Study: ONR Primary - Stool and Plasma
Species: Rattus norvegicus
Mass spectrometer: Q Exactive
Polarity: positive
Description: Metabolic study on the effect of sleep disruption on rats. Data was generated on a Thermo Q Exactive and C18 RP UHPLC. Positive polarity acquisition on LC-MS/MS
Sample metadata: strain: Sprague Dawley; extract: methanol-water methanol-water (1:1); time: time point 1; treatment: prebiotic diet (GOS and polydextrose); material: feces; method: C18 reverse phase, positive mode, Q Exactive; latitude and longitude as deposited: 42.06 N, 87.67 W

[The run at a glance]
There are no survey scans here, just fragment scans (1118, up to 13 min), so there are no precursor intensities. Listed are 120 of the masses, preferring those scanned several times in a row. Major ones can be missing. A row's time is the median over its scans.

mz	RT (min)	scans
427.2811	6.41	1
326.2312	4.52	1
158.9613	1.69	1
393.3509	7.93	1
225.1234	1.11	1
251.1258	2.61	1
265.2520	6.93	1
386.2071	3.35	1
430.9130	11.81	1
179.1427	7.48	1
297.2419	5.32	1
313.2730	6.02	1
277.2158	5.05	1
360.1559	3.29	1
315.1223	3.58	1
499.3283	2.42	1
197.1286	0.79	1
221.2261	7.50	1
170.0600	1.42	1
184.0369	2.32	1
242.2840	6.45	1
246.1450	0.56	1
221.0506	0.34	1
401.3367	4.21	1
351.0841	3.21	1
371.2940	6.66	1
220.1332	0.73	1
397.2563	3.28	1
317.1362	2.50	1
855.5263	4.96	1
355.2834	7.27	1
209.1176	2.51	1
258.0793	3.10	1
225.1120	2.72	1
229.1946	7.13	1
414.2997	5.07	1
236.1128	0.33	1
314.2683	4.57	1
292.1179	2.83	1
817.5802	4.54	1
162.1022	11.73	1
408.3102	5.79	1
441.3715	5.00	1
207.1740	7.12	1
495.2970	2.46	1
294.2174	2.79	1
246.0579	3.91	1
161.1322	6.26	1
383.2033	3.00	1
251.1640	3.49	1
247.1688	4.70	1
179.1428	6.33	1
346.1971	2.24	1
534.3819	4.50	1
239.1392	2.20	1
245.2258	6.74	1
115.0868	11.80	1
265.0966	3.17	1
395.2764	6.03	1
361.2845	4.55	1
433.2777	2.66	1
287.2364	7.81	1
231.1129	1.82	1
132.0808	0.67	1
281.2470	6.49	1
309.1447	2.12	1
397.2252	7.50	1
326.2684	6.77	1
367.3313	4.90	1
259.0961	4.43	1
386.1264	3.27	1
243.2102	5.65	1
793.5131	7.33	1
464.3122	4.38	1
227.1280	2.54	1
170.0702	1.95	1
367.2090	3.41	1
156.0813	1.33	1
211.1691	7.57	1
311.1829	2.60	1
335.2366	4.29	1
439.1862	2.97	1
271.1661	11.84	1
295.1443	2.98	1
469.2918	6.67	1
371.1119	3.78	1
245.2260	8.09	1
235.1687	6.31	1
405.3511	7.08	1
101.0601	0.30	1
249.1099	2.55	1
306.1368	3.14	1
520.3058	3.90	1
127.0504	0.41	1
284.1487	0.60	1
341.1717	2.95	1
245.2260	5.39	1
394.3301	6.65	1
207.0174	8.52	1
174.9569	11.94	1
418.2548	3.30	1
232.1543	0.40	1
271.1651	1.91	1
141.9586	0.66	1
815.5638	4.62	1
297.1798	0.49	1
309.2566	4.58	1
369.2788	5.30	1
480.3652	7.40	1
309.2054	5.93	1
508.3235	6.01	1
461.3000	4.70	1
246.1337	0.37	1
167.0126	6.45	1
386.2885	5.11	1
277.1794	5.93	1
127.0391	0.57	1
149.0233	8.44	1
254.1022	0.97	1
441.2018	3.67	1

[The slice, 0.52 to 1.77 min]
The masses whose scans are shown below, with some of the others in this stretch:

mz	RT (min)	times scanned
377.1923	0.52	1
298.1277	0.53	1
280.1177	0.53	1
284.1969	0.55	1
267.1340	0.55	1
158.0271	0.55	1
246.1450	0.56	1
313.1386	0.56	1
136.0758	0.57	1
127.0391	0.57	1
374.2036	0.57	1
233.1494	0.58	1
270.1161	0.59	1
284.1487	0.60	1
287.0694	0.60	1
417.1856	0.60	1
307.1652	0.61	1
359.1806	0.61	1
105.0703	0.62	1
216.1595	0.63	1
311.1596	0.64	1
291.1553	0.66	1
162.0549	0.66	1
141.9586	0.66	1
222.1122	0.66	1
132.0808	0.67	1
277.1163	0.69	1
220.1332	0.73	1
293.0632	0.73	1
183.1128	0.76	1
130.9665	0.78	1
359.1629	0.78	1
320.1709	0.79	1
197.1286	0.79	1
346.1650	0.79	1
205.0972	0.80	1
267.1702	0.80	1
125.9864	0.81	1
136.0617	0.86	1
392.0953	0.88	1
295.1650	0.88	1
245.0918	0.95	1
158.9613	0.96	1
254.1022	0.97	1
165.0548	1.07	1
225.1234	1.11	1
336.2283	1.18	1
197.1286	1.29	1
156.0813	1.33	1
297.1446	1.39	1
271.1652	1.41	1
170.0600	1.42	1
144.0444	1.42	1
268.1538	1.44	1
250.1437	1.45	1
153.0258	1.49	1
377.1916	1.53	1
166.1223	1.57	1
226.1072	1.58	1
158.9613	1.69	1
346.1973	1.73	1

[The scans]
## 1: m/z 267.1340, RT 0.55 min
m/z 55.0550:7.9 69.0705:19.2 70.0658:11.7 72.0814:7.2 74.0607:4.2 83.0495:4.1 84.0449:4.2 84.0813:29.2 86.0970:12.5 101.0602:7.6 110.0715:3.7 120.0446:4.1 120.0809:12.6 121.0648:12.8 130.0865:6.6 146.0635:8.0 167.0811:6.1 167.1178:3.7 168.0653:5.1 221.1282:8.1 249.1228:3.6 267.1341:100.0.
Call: Ion formula probably C13H19N2O4+. Estimated probability 0.54.
Assigned peaks: 55.0550 C4H7+; 69.0705 C5H9+; 70.0658 C4H8N+; 72.0814 C4H10N+; 74.0607 C3H8NO+; 83.0495 C5H7O+; 84.0449 C4H6NO+; 84.0813 C5H10N+; 86.0970 C5H12N+; 101.0602 C5H9O2+; 120.0446 C7H6NO+; 120.0809 C8H10N+; 121.0648 C8H9O+; 130.0865 C6H12NO2+; 167.0811 C8H11N2O2+; 167.1178 C9H15N2O+; 168.0653 C8H10NO3+ (loss of C5H9NO); 221.1282 C12H17N2O2+ (loss of CH2O2); 249.1228 C13H17N2O3+ (loss of H2O); 267.1341 C13H19N2O4+ precursor

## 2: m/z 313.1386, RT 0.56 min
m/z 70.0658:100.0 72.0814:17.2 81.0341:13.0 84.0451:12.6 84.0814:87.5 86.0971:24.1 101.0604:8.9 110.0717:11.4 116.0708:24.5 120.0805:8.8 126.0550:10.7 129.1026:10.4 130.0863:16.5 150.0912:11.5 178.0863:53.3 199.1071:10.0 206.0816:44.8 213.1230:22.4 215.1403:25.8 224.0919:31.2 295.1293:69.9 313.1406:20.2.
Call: Ion formula probably C14H21N2O6+. Estimated probability 0.89.
Assigned peaks: 70.0658 C4H8N+; 72.0814 C4H10N+; 81.0341 C5H5O+; 84.0451 C4H6NO+; 84.0814 C5H10N+; 86.0971 C5H12N+; 101.0604 C5H9O2+; 116.0708 C5H10NO2+; 120.0805 C8H10N+; 126.0550 C6H8NO2+; 129.1026 C6H13N2O+; 130.0863 C6H12NO2+; 150.0912 C9H12NO+; 178.0863 C10H12NO2+; 199.1071 C9H15N2O3+; 206.0816 C11H12NO3+; 213.1230 C10H17N2O3+; 215.1403 C10H19N2O3+ (loss of C4H2O3); 224.0919 C11H14NO4+ (loss of C3H7NO2); 295.1293 C14H19N2O5+ (loss of H2O); 313.1406 C14H21N2O6+ precursor

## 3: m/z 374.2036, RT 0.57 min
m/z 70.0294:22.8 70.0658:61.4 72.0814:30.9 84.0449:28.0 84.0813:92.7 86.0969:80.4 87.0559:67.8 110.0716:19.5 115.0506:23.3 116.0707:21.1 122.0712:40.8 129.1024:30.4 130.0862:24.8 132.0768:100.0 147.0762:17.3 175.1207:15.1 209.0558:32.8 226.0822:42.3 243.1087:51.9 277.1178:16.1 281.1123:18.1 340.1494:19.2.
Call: Likely formula C15H27N5O6 ([M+H]+, ion C15H28N5O6+). Estimated probability 0.96.
Candidates for C15H27N5O6 [M+H]+, with the chance of each: Asn-Gln-Ile, CCC(C)C(NC(=O)C(CCC(N)=O)NC(=O)C(N)CC(N)=O)C(=O)O: 9%; Asn-Gln-Leu, CC(C)CC(NC(=O)C(CCC(N)=O)NC(=O)C(N)CC(N)=O)C(=O)O: 7%; none of these: 84%
Assigned peaks: 70.0294 C3H4NO+; 70.0658 C4H8N+; 72.0814 C4H10N+; 84.0449 C4H6NO+; 84.0813 C5H10N+; 86.0969 C5H12N+; 87.0559 C3H7N2O+; 110.0716 C5H8N3+; 115.0506 C4H7N2O2+; 116.0707 C5H10NO2+; 122.0712 C6H8N3+; 129.1024 C6H13N2O+; 130.0862 C6H12NO2+; 132.0768 C4H10N3O2+; 147.0762 C5H11N2O3+; 226.0822 C9H12N3O4+; 243.1087 C9H15N4O4+; 277.1178 C14H17N2O4+

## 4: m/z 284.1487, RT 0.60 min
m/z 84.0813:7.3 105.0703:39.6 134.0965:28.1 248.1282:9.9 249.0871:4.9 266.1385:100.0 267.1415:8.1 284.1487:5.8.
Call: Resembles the [M+H]+ spectrum of a known compound (OCC(O)C(O)C(O)CNCCc1ccccc1, m/z 256.1543); the precursor differs by +CO. That gives C14H21NO5 ([M+H]+). The formula is firmer than the structure.
Assigned peaks: 105.0703 C8H9+; 134.0965 C9H12N+; 248.1282 C14H18NO3+ (loss of 2 H2O); 266.1385 C14H20NO4+ (loss of H2O); 284.1487 C14H22NO5+ precursor

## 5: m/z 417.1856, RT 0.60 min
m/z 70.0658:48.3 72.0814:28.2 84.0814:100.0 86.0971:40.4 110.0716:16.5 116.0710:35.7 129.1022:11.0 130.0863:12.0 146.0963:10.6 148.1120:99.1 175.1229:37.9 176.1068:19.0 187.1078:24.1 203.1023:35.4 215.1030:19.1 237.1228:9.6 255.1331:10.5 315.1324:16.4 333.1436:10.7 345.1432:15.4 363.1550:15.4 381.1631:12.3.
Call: Losses from the precursor: 3 H2O to 363.1550, C6H10O5 to 255.1331. Ranked ion formulas (unconfirmed): C18H29N2O9+, score 0.56. Under C18H29N2O9+: assigned product ions: 363.1550 C18H23N2O6+, 333.1436 C17H21N2O5+, 237.1228 C12H17N2O3+, 215.1030 C9H15N2O4+, 203.1023 C8H15N2O4+, 187.1078 C8H15N2O3+, 176.1068 C11H14NO+, 175.1229 C11H15N2+, 148.1120 C10H14N+, 146.0963 C10H12N+, 130.0863 C6H12NO2+, 129.1022 C6H13N2O+, 116.0710 C5H10NO2+, 86.0971 C5H12N+, 84.0814 C5H10N+, 72.0814 C4H10N+, 70.0658 C4H8N+. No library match.

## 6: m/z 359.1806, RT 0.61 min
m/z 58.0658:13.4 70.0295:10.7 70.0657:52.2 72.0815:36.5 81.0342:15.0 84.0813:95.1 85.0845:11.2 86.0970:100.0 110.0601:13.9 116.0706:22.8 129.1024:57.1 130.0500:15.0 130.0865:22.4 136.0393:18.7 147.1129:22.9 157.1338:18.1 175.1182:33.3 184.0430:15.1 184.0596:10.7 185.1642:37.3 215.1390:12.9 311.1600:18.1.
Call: Ion formula probably C16H27N2O7+. This ion alone may not settle the call. Estimated probability 0.57.
Assigned peaks: 58.0658 C3H8N+; 70.0295 C3H4NO+; 70.0657 C4H8N+; 72.0815 C4H10N+; 81.0342 C5H5O+; 84.0813 C5H10N+; 86.0970 C5H12N+; 110.0601 C6H8NO+; 116.0706 C5H10NO2+; 129.1024 C6H13N2O+; 130.0500 C5H8NO3+; 130.0865 C6H12NO2+; 136.0393 C7H6NO2+; 147.1129 C6H15N2O2+; 157.1338 C8H17N2O+; 185.1642 C10H21N2O+; 215.1390 C10H19N2O3+; 311.1600 C15H23N2O5+ (loss of CH4O2)

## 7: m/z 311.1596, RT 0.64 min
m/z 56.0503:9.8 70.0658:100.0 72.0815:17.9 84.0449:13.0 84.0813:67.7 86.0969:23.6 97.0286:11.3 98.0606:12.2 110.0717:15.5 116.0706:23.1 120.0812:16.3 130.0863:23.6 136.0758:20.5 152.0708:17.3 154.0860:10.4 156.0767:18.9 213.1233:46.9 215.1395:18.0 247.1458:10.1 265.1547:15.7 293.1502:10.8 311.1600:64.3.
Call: Ion formula probably C15H23N2O5+. Estimated probability 0.70.
Assigned peaks: 56.0503 C3H6N+; 70.0658 C4H8N+; 72.0815 C4H10N+; 84.0449 C4H6NO+; 84.0813 C5H10N+; 86.0969 C5H12N+; 97.0286 C5H5O2+; 98.0606 C5H8NO+; 116.0706 C5H10NO2+; 120.0812 C8H10N+; 130.0863 C6H12NO2+; 136.0758 C8H10NO+; 152.0708 C8H10NO2+; 154.0860 C8H12NO2+; 213.1233 C10H17N2O3+ (loss of C5H6O2); 215.1395 C10H19N2O3+ (loss of C5H4O2); 265.1547 C14H21N2O3+ (loss of CH2O2); 293.1502 C15H21N2O4+ (loss of H2O); 311.1600 C15H23N2O5+ precursor

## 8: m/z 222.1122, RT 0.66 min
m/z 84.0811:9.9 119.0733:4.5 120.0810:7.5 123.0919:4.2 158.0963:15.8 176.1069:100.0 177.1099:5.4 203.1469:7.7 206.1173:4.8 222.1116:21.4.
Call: Likely formula C12H15NO3 ([M+H]+, ion C12H16NO3+). Estimated probability 0.97.
Assigned peaks: 84.0811 C5H10N+; 120.0810 C8H10N+; 158.0963 C11H12N+ (loss of CH2O2 + H2O); 176.1069 C11H14NO+ (loss of CH2O2); 222.1116 C12H16NO3+ precursor

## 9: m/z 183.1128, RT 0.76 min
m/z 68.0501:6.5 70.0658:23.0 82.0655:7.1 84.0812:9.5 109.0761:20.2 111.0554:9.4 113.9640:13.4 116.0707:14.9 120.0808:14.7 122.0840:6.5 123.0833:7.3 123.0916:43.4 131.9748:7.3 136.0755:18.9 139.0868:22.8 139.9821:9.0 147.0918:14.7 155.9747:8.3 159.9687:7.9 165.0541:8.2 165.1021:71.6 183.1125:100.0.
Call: Ion formula probably C9H15N2O2+. Estimated probability 0.87.
Assigned peaks: 68.0501 C4H6N+; 70.0658 C4H8N+; 82.0655 C5H8N+; 84.0812 C5H10N+ (loss of C4H5NO2); 109.0761 C6H9N2+ (loss of C3H6O2); 111.0554 C5H7N2O+ (loss of C4H8O); 116.0707 C5H10NO2+ (loss of C4H5N); 120.0808 C8H10N+ (loss of CH5NO2); 123.0916 C7H11N2+ (loss of C2H4O2); 136.0755 C8H10NO+ (loss of CH5NO); 139.0868 C7H11N2O+ (loss of C2H4O); 147.0918 C9H11N2+ (loss of 2 H2O); 165.1021 C9H13N2O+ (loss of H2O); 183.1125 C9H15N2O2+ precursor

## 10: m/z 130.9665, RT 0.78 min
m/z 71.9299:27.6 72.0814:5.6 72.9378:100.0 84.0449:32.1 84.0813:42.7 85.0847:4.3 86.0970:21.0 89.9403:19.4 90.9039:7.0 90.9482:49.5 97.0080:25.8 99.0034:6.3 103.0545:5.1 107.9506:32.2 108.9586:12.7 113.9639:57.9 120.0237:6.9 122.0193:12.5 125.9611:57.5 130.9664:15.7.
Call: Reads as inorganic or metal-containing ion. Estimated probability 0.80.

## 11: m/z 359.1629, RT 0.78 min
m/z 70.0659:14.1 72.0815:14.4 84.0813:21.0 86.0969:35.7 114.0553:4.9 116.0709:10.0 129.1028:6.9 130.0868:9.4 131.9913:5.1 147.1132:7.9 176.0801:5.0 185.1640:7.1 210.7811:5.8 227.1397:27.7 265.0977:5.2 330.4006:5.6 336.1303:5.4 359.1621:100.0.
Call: Low-mass fragments fit 147.1132 C6H15N2O2+, 130.0868 C6H12NO2+, 129.1028 C6H13N2O+, 116.0709 C5H10NO2+, 114.0553 C5H8NO2+, 86.0969 C5H12N+, 84.0813 C5H10N+, 72.0815 C4H10N+, 70.0659 C4H8N+. Ranked ion formulas (unconfirmed): C16H27N2O5S+, score 0.38. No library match.

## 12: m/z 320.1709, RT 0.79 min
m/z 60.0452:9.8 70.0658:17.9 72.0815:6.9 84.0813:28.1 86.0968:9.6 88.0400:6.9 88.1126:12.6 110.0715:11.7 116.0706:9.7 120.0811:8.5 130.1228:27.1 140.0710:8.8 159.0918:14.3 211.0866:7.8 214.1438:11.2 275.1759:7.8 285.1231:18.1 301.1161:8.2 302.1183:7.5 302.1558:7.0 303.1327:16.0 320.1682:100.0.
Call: Low-mass fragments fit 159.0918 C10H11N2+, 140.0710 C7H10NO2+, 130.1228 C7H16NO+, 120.0811 C8H10N+, 116.0706 C5H10NO2+, 110.0715 C5H8N3+, 88.1126 C5H14N+, 88.0400 C3H6NO2+, 86.0968 C5H12N+, 84.0813 C5H10N+, 72.0815 C4H10N+, 70.0658 C4H8N+, 60.0452 C2H6NO+. Ranked ion formulas (unconfirmed): C15H22N5O3+, score 0.27. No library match.

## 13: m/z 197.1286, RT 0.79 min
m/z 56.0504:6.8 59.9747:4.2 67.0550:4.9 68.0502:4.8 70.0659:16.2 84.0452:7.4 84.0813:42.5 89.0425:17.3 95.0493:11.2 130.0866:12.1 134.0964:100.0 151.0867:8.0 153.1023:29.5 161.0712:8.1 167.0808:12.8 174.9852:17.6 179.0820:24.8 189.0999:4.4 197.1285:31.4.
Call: [M+H]+ of C10H16N2O2; best candidate, uncertain: alpha-Amino-1H-pyrrole-1-hexanoic acid, NC(CCCCn1cccc1)C(=O)O. Estimated probability 0.59.
Candidates for C10H16N2O2 [M+H]+, with the chance of each: alpha-Amino-1H-pyrrole-1-hexanoic acid, NC(CCCCn1cccc1)C(=O)O: 59%; none of these: 41%
Assigned peaks: 56.0504 C3H6N+; 67.0550 C5H7+; 68.0502 C4H6N+; 70.0659 C4H8N+; 84.0452 C4H6NO+; 84.0813 C5H10N+; 95.0493 C6H7O+; 130.0866 C6H12NO2+ (loss of C4H5N); 134.0964 C9H12N+ (loss of CH5NO2); 151.0867 C8H11N2O+ (loss of C2H6O); 153.1023 C8H13N2O+ (loss of C2H4O); 167.0808 C8H11N2O2+ (loss of C2H6); 197.1285 C10H17N2O2+ precursor

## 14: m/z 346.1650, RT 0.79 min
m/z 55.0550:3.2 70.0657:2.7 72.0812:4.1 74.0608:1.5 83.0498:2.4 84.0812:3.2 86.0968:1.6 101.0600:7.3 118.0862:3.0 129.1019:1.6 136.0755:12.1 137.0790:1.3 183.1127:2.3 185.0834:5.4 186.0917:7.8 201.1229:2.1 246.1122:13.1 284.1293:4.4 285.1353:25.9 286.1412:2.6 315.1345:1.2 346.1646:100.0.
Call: Ranked ion formulas (unconfirmed): C19H24NO5+, score 0.82. Under C19H24NO5+: assigned product ions: 284.1293 C17H18NO3+, 246.1122 C14H16NO3+, 186.0917 C12H12NO+, 136.0755 C8H10NO+, 118.0862 C5H12NO2+, 101.0600 C5H9O2+, 86.0968 C5H12N+, 84.0812 C5H10N+, 83.0498 C5H7O+, 74.0608 C3H8NO+, 72.0812 C4H10N+, 70.0657 C4H8N+, 55.0550 C4H7+. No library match.

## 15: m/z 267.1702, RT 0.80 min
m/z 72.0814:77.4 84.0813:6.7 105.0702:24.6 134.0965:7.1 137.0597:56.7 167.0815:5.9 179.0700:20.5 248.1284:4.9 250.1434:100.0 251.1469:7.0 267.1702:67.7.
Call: [M+H]+ of C14H22N2O3, probably COc1cc(CCC(=O)NCCCCN)ccc1O. Estimated probability 0.74.
Candidates for C14H22N2O3 [M+H]+, with the chance of each: COc1cc(CCC(=O)NCCCCN)ccc1O: 74%; none of these: 26%
Assigned peaks: 72.0814 C4H10N+ (*CCCCN); 84.0813 C5H10N+; 105.0702 C8H9+; 134.0965 C9H12N+; 137.0597 C8H9O2+ (*Cc1ccc(O)c(OC)c1); 167.0815 C8H11N2O2+; 179.0700 C10H11O3+ (*C(=O)CCc1ccc(O)c(OC)c1); 250.1434 C14H20NO3+ (loss of NH3); 267.1702 C14H23N2O3+ precursor

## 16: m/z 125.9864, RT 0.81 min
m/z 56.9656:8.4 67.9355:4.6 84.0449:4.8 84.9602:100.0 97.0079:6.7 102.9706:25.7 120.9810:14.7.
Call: Likely calcium adduct ion: CaC3H4NO2+. Estimated probability 0.65.

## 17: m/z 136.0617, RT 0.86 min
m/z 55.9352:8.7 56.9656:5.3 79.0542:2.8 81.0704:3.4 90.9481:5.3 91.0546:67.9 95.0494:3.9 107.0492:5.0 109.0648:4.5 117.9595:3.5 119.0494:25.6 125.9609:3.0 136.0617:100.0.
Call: The ion is C5H6N5+.

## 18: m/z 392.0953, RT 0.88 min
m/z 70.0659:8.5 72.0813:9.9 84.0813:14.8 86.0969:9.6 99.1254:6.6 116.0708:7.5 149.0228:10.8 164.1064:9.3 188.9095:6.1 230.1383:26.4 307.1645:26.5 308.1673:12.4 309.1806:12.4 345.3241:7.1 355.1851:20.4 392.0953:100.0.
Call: Low-mass fragments fit 116.0708 C5H10NO2+, 86.0969 C5H12N+, 84.0813 C5H10N+, 72.0813 C4H10N+, 70.0659 C4H8N+. Formula: undetermined. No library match.

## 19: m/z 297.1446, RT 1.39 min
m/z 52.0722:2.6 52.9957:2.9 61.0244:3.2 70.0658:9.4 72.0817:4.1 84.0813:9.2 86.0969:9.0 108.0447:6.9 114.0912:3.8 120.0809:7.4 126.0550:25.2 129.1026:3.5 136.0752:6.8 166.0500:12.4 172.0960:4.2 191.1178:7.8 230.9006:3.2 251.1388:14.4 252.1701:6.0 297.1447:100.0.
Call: Ion formula probably C14H21N2O5+. A better scan would help confirm this. Estimated probability 0.54.
Assigned peaks: 70.0658 C4H8N+; 72.0817 C4H10N+; 84.0813 C5H10N+; 86.0969 C5H12N+; 108.0447 C6H6NO+; 114.0912 C6H12NO+; 120.0809 C8H10N+; 126.0550 C6H8NO2+; 129.1026 C6H13N2O+; 136.0752 C8H10NO+; 166.0500 C8H8NO3+; 191.1178 C11H15N2O+; 251.1388 C13H19N2O3+ (loss of CH2O2); 297.1447 C14H21N2O5+ precursor

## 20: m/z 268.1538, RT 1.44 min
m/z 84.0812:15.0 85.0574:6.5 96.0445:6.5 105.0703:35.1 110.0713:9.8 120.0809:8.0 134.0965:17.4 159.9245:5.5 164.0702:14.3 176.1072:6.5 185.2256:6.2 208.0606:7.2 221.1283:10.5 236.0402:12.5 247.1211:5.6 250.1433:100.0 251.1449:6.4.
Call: Likely formula C14H21NO4 ([M+H]+, ion C14H22NO4+). Estimated probability 0.91.
Candidates for C14H21NO4 [M+H]+, with the chance of each: CC1OC(O)C(NCCc2ccccc2)C(O)C1O (in silico): 11%; 2-methyl-6-(2-phenylethylamino)oxane-3,4,5-triol, CC1OC(NCCc2ccccc2)C(O)C(O)C1O: 5%; none of these: 84%
Assigned peaks: 84.0812 C5H10N+; 96.0445 C5H6NO+; 105.0703 C8H9+; 120.0809 C8H10N+; 134.0965 C9H12N+; 164.0702 C9H10NO2+; 176.1072 C11H14NO+ (loss of C3H8O3); 250.1433 C14H20NO3+ (loss of H2O)

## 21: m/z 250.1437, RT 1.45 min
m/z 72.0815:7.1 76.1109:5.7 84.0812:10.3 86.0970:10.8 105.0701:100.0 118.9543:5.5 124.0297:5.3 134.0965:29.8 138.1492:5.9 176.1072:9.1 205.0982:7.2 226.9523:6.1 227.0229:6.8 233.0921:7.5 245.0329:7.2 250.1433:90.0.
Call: Comes out with scan 20, and together they fit one molecule, C14H21NO4, as [M+H]+ there and [M+H-H2O]+ here. That would make the ion C14H20NO3+.
Assigned peaks: 72.0815 C4H10N+; 84.0812 C5H10N+; 86.0970 C5H12N+; 105.0701 C8H9+; 134.0965 C9H12N+; 176.1072 C11H14NO+ (loss of C3H6O2); 250.1433 C14H20NO3+ precursor

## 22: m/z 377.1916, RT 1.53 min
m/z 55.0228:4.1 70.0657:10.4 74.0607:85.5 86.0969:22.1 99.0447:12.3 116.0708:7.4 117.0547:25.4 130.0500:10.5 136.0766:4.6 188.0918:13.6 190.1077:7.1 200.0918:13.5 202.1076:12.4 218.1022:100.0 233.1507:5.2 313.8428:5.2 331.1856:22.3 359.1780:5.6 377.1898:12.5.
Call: Likely formula C16H28N2O8 ([M+H]+, ion C16H29N2O8+). Estimated probability 0.80.
Assigned peaks: 70.0657 C4H8N+; 74.0607 C3H8NO+; 86.0969 C5H12N+; 99.0447 C5H7O2+; 116.0708 C5H10NO2+; 117.0547 C5H9O3+; 130.0500 C5H8NO3+; 136.0766 C8H10NO+; 188.0918 C8H14NO4+; 190.1077 C8H16NO4+; 200.0918 C9H14NO4+; 202.1076 C9H16NO4+; 218.1022 C9H16NO5+; 233.1507 C10H21N2O4+; 331.1856 C15H27N2O6+ (loss of CH2O2); 377.1898 C16H29N2O8+ precursor

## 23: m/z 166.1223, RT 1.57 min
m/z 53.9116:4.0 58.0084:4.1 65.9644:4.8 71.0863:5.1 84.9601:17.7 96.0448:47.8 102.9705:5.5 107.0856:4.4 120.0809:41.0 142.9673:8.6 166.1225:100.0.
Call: The ion is C10H16NO+. Estimated probability 0.99.
Assigned peaks: 71.0863 C5H11+ (loss of C5H5NO); 96.0448 C5H6NO+ (loss of C5H10); 107.0856 C8H11+ (loss of C2H5NO); 120.0809 C8H10N+ (loss of C2H6O); 166.1225 C10H16NO+ precursor

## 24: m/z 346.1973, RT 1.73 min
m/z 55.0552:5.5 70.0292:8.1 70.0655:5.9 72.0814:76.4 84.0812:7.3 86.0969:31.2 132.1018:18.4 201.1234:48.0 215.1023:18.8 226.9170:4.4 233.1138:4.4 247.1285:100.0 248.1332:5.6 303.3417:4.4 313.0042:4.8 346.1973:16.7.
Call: Likely formula C15H27N3O6 ([M+H]+, ion C15H28N3O6+). Estimated probability 0.96. Class: Polypeptides.
Candidates for C15H27N3O6 [M+H]+, with the chance of each: Val-Asp-Ile, CCC(C)C(NC(=O)C(CC(=O)O)NC(=O)C(N)C(C)C)C(=O)O: 7%; Val-Asp-Leu, CC(C)CC(NC(=O)C(CC(=O)O)NC(=O)C(N)C(C)C)C(=O)O: 6%; none of these: 87%
Assigned peaks: 55.0552 C4H7+; 70.0292 C3H4NO+; 70.0655 C4H8N+; 72.0814 C4H10N+; 84.0812 C5H10N+; 86.0969 C5H12N+; 132.1018 C6H14NO2+; 201.1234 C9H17N2O3+; 215.1023 C9H15N2O4+; 233.1138 C9H17N2O5+; 247.1285 C10H19N2O5+ (loss of C5H9NO); 346.1973 C15H28N3O6+ precursor

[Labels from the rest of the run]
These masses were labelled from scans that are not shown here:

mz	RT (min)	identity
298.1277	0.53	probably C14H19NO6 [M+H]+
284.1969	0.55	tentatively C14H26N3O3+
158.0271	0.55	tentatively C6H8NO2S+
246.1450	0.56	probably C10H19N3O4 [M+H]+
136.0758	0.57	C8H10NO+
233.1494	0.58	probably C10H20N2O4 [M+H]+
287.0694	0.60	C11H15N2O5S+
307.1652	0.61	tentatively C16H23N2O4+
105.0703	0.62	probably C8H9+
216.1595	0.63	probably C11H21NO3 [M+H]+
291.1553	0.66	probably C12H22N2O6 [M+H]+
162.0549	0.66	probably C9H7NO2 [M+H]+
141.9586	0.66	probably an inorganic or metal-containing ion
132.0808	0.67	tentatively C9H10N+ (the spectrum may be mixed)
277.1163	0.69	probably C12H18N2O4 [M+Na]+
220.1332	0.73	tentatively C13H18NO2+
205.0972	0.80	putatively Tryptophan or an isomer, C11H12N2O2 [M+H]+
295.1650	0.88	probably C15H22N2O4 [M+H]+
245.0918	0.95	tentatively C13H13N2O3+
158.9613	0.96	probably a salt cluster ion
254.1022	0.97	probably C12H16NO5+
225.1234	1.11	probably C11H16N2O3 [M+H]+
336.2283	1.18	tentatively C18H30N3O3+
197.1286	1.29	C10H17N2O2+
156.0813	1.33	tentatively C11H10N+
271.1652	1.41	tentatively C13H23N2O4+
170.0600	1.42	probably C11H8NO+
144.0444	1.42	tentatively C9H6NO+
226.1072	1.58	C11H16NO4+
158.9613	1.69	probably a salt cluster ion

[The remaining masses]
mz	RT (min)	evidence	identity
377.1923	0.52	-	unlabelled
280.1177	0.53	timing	probably [M+H-H2O]+ of the molecule that gives 298.1277 (C14H19NO6)
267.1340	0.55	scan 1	tentatively C13H19N2O4+
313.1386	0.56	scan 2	tentatively C14H21N2O6+
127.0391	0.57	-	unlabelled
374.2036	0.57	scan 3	probably C15H27N5O6 [M+H]+
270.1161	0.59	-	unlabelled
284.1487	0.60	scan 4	probably C14H21NO5 [M+H]+
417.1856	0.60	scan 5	unlabelled
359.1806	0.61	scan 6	tentatively C16H27N2O7+
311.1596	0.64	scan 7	tentatively C15H23N2O5+
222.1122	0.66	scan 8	probably C12H15NO3 [M+H]+
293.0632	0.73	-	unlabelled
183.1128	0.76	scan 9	tentatively C9H15N2O2+
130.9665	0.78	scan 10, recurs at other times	probably an inorganic or metal-containing ion (perhaps background, or a peak's tail)
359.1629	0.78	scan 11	unlabelled
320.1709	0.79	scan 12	unlabelled
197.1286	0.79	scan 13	tentatively alpha-Amino-1H-pyrrole-1-hexanoic acid, C10H16N2O2 [M+H]+
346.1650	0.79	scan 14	unlabelled
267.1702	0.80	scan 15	likely COc1cc(CCC(=O)NCCCCN)ccc1O, C14H22N2O3 [M+H]+
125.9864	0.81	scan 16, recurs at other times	probably a calcium adduct ion (perhaps background, or a peak's tail)
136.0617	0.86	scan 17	probably C5H6N5+
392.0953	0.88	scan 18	unlabelled
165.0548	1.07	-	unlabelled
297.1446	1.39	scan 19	tentatively C14H21N2O5+
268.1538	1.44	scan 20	probably C14H21NO4 [M+H]+
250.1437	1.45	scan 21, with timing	probably [M+H-H2O]+ of the molecule that gives 268.1538 (C14H21NO4)
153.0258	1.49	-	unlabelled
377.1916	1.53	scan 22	probably C16H28N2O8 [M+H]+
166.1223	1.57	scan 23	C10H16NO+
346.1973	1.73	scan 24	probably C15H27N3O6 [M+H]+

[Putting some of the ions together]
- At 0.53 min, 2 masses probably come from one molecule, C14H19NO6: 298.1277 [M+H]+ and 280.1177 [M+H-H2O]+.
- At 1.44 min, 2 masses probably come from one molecule, C14H21NO4: 268.1538 [M+H]+ and 250.1437 [M+H-H2O]+.